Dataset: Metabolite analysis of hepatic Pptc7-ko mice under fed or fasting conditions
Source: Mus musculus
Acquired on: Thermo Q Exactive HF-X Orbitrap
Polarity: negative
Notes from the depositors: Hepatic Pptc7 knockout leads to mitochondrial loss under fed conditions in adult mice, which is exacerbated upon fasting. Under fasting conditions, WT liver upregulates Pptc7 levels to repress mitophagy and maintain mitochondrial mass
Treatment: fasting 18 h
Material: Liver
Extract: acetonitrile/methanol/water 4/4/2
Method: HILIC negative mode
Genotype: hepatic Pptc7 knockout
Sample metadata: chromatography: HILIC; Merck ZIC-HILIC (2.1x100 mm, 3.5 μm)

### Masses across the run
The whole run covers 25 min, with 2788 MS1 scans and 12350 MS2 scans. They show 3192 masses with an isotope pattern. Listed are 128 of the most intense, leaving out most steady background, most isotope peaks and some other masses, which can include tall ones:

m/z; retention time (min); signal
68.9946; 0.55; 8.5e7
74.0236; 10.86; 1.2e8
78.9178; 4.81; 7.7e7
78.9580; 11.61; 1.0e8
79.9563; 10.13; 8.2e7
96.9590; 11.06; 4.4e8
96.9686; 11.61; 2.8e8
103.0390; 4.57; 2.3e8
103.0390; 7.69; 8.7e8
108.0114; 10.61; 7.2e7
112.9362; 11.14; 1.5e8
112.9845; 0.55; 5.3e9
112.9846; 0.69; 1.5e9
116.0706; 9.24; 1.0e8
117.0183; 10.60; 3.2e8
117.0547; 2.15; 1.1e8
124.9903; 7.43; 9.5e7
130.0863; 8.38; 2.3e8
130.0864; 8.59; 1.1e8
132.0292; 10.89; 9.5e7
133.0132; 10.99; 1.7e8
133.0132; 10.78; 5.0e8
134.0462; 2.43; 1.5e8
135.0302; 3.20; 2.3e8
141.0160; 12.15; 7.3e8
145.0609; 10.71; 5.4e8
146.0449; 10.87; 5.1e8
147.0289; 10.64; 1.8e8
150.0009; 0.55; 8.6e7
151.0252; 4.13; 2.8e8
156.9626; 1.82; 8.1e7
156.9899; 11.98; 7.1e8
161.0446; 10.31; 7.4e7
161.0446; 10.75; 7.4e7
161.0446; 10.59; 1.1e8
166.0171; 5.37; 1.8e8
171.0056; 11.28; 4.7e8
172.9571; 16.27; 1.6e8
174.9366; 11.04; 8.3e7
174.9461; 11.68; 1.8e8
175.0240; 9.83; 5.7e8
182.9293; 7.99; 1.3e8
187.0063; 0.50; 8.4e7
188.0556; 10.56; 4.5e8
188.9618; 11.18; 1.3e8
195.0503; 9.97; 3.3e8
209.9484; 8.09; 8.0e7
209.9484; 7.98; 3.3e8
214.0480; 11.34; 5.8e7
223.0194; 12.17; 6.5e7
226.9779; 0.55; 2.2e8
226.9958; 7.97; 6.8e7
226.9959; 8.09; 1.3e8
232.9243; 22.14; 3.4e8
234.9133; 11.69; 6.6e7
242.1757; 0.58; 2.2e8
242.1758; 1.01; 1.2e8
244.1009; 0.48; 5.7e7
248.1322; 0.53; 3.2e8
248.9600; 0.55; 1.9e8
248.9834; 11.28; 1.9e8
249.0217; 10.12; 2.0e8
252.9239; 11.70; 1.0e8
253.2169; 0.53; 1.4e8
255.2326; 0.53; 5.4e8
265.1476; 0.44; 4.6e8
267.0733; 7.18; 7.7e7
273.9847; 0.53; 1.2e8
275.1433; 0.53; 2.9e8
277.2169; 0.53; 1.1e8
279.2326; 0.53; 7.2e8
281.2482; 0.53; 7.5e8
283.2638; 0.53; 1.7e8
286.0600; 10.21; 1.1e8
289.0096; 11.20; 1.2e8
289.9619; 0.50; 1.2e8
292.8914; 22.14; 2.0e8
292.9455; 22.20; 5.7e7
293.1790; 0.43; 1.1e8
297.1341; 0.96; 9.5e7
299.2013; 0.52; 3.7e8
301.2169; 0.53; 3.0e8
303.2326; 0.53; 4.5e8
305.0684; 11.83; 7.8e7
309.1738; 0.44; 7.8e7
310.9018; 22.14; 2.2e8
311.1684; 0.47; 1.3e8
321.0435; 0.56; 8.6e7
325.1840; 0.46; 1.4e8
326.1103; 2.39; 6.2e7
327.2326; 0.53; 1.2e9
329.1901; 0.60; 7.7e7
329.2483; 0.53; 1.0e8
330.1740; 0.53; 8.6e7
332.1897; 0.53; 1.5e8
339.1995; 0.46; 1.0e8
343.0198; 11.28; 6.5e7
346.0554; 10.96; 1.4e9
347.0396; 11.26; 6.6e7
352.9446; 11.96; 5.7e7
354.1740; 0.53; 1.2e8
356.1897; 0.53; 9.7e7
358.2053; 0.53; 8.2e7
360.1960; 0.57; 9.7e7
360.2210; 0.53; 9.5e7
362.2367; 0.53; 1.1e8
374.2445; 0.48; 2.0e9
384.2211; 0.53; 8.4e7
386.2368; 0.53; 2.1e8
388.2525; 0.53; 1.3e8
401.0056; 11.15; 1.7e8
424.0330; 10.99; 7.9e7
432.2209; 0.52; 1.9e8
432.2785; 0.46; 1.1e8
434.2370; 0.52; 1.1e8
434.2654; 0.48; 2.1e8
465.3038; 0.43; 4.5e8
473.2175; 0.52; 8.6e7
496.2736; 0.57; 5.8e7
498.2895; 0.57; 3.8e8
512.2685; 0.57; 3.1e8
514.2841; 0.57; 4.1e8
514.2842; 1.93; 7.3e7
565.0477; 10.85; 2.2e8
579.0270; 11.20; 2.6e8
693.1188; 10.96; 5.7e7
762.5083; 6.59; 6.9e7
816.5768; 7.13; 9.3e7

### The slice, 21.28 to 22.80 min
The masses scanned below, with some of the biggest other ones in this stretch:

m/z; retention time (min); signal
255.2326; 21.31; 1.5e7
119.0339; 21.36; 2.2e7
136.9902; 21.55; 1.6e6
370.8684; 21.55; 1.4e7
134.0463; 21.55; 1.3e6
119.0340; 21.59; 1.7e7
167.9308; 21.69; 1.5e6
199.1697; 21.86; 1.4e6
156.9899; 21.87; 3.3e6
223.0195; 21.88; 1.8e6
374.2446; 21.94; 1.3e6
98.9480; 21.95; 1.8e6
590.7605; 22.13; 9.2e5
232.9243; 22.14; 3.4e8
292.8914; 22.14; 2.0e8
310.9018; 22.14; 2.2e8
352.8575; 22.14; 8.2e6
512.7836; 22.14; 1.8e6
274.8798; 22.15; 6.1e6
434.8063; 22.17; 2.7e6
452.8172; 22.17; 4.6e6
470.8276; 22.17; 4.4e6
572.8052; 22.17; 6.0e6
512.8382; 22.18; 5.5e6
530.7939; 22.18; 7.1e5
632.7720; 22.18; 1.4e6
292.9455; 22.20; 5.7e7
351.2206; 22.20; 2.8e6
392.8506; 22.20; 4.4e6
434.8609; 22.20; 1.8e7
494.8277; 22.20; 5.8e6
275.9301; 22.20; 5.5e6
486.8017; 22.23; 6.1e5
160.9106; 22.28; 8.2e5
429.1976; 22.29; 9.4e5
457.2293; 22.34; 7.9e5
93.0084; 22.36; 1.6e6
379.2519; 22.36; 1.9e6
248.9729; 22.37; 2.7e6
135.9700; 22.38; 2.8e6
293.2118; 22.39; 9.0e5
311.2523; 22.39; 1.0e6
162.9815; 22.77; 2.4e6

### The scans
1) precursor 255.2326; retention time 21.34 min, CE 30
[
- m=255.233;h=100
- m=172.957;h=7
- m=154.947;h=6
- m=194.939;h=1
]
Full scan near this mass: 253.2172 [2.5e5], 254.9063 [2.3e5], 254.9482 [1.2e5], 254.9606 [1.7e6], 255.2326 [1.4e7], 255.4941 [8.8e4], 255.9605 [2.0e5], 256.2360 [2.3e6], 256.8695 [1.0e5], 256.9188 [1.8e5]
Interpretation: Ion formula probably C16H31O2-.

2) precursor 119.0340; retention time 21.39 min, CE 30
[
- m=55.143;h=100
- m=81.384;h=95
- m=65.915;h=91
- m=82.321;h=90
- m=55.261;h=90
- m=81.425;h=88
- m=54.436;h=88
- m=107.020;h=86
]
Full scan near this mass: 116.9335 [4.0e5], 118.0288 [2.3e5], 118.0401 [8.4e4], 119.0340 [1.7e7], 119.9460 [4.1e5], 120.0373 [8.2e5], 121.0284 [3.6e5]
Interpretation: Ion formula probably C4H7O4-. This ion alone may not settle the call. Much of the strong signal is not assigned to this ion.

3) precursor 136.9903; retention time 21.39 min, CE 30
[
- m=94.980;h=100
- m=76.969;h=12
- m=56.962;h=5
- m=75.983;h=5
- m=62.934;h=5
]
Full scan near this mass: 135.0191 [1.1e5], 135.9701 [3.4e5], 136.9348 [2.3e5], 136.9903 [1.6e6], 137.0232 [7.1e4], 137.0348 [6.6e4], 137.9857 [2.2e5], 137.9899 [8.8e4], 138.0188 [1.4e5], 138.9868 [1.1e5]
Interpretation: Ion formula probably C3H5O4S-. A better scan would help confirm this. Confidence 0.69.
Peaks:
  m/z 94.980 CH3O3S-
  m/z 76.969 CHO2S-

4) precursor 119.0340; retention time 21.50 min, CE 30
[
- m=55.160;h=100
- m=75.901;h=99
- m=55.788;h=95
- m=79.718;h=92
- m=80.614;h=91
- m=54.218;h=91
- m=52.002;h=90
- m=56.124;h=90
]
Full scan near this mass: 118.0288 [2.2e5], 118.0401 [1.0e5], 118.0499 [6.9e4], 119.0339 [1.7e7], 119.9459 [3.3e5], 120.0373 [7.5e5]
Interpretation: Ion formula probably C4H7O4-. This ion alone may not settle the call. Much of the strong signal is not assigned to this ion.

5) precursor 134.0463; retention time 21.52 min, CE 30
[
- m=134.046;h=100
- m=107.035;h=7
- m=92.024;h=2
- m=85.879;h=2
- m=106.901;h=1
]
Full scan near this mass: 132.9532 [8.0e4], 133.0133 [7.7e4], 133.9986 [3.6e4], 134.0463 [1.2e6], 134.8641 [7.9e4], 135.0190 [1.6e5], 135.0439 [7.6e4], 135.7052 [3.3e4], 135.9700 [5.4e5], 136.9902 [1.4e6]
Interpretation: Ion formula probably C5H4N5-. Confidence 0.55.
Peaks:
  m/z 134.046 precursor
  m/z 107.035 C4H3N4-
  m/z 92.024 C4H2N3-

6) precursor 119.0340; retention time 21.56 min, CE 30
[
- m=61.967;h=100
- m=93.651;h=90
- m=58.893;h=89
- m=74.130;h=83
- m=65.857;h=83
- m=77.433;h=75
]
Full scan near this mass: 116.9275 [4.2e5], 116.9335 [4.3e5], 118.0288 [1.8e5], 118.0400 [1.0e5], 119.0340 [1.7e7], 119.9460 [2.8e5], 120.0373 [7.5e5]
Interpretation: Ion formula probably C4H7O4-. This ion alone may not settle the call. Much of the strong signal is not assigned to this ion.

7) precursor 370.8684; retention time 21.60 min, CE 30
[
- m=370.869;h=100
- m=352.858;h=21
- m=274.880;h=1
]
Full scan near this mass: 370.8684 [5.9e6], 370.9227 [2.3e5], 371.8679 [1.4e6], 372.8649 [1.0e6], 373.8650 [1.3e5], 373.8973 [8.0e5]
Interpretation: Reads as inorganic or metal-containing ion. A better scan would help confirm this. Confidence 0.78.

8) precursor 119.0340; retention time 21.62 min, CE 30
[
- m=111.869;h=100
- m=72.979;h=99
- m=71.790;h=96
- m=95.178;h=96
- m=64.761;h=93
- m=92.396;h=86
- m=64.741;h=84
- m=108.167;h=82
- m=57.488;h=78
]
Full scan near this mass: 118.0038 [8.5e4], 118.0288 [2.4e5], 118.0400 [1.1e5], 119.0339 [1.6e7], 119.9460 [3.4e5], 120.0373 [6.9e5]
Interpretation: Ion formula probably C4H7O4-. This ion alone may not settle the call. Much of the strong signal is not assigned to this ion.

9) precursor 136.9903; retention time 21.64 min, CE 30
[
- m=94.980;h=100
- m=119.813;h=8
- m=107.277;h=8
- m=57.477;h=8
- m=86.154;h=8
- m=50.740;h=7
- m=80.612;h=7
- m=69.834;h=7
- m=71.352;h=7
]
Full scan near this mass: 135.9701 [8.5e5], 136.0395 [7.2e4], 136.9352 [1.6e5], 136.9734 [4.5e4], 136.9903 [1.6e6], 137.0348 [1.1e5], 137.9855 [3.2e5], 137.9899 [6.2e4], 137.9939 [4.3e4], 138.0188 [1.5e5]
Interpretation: Ion formula probably C3H5O4S-. A better scan would help confirm this. Confidence 0.71.
Peaks:
  m/z 94.980 CH3O3S-

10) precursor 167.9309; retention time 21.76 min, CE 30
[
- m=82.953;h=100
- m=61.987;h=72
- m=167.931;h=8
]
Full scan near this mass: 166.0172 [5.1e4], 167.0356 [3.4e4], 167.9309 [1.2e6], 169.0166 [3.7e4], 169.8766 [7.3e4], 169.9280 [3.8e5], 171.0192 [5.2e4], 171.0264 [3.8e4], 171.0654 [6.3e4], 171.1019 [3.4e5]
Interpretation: Reads as inorganic or metal-containing ion. A better scan would help confirm this. Confidence 0.78.

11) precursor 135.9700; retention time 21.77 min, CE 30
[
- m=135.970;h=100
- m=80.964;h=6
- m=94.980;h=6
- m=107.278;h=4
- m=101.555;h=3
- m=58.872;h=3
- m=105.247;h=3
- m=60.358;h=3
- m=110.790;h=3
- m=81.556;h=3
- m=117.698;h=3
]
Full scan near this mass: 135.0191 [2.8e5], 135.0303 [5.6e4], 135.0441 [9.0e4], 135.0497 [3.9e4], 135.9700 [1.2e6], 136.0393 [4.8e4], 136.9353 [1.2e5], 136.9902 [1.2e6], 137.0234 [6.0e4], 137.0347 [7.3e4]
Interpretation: Ion formula probably C2H2NO4S-. A better scan would help confirm this.

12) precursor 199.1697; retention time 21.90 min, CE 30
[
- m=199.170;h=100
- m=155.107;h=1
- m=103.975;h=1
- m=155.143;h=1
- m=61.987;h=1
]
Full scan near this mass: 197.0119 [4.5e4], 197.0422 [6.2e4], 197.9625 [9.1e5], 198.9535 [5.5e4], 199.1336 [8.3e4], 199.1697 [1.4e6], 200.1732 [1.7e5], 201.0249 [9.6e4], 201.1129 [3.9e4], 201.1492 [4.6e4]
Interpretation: Composition C12H23O2-; not identified further. Confidence 0.97.
Peaks:
  m/z 199.170 precursor
  m/z 155.143 C10H19O-
  m/z 155.107 C9H15O2-

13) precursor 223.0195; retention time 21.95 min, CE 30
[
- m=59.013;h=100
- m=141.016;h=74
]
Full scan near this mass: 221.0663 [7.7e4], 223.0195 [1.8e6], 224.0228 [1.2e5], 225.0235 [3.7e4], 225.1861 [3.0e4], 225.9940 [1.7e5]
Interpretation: Probably not a sample metabolite as such: salt cluster ion, C6H9O6Na2-. Confidence 0.97.

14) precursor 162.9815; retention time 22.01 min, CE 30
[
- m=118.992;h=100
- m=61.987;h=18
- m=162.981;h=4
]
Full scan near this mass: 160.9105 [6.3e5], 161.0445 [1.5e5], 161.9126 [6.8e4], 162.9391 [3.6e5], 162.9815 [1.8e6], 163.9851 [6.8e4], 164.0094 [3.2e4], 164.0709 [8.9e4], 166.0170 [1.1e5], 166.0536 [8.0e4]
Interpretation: Ion formula probably C3F5O2-. Confidence 0.85.
Peaks:
  m/z 162.981 precursor
  m/z 118.992 C2F5-

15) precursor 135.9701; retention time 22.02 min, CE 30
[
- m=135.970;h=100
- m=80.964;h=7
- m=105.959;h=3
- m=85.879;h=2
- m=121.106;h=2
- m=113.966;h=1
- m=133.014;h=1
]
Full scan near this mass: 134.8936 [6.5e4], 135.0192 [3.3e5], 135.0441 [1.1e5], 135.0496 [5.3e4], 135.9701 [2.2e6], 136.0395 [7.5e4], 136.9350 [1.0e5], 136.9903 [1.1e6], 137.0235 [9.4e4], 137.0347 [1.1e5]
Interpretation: Reads as inorganic or metal-containing ion. Confidence 0.80.

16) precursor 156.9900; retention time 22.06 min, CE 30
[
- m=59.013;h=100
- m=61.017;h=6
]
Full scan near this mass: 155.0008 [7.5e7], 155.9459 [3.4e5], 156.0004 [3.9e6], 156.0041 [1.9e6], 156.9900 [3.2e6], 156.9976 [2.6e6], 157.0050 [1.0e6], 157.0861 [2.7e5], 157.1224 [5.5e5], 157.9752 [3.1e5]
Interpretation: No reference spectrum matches. No confident formula. Mass differences fit H3PO4 to 59.013. The spectrum may be mixed.

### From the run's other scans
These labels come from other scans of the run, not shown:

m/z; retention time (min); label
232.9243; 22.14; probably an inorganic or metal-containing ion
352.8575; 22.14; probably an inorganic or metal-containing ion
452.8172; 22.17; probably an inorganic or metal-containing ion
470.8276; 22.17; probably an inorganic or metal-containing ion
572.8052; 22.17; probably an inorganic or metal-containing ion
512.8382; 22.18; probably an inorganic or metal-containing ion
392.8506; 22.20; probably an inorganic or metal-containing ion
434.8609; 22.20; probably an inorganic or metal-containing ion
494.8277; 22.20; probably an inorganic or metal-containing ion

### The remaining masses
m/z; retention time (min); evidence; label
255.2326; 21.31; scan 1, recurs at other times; tentatively C16H31O2- (perhaps background, or a peak's tail)
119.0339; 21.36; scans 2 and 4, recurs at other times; tentatively C4H7O4- (the spectrum may be mixed) (perhaps background, or a peak's tail)
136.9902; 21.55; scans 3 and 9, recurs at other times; tentatively C3H5O4S- (perhaps background, or a peak's tail)
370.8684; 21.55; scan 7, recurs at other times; probably an inorganic or metal-containing ion (perhaps background, or a peak's tail)
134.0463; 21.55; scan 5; tentatively C5H4N5-
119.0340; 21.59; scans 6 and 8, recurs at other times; tentatively C4H7O4- (the spectrum may be mixed) (perhaps background, or a peak's tail)
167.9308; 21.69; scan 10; probably an inorganic or metal-containing ion
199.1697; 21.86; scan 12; C12H23O2-
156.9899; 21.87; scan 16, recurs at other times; not assigned (perhaps background, or a peak's tail)
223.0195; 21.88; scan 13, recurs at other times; probably a salt cluster ion (perhaps background, or a peak's tail)
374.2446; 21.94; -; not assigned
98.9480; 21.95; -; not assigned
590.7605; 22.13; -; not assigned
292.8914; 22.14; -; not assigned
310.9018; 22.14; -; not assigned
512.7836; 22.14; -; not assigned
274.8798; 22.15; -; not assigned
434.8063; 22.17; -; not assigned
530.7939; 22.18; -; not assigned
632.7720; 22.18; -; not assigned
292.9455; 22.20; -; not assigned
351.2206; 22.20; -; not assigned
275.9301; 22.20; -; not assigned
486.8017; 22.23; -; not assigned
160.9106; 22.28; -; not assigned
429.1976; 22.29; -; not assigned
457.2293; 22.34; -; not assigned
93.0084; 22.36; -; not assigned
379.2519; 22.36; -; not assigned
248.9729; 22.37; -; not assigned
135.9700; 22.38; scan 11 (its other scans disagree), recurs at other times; tentatively C2H2NO4S- (perhaps background, or a peak's tail)
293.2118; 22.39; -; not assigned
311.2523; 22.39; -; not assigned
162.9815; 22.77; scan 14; tentatively C3F5O2-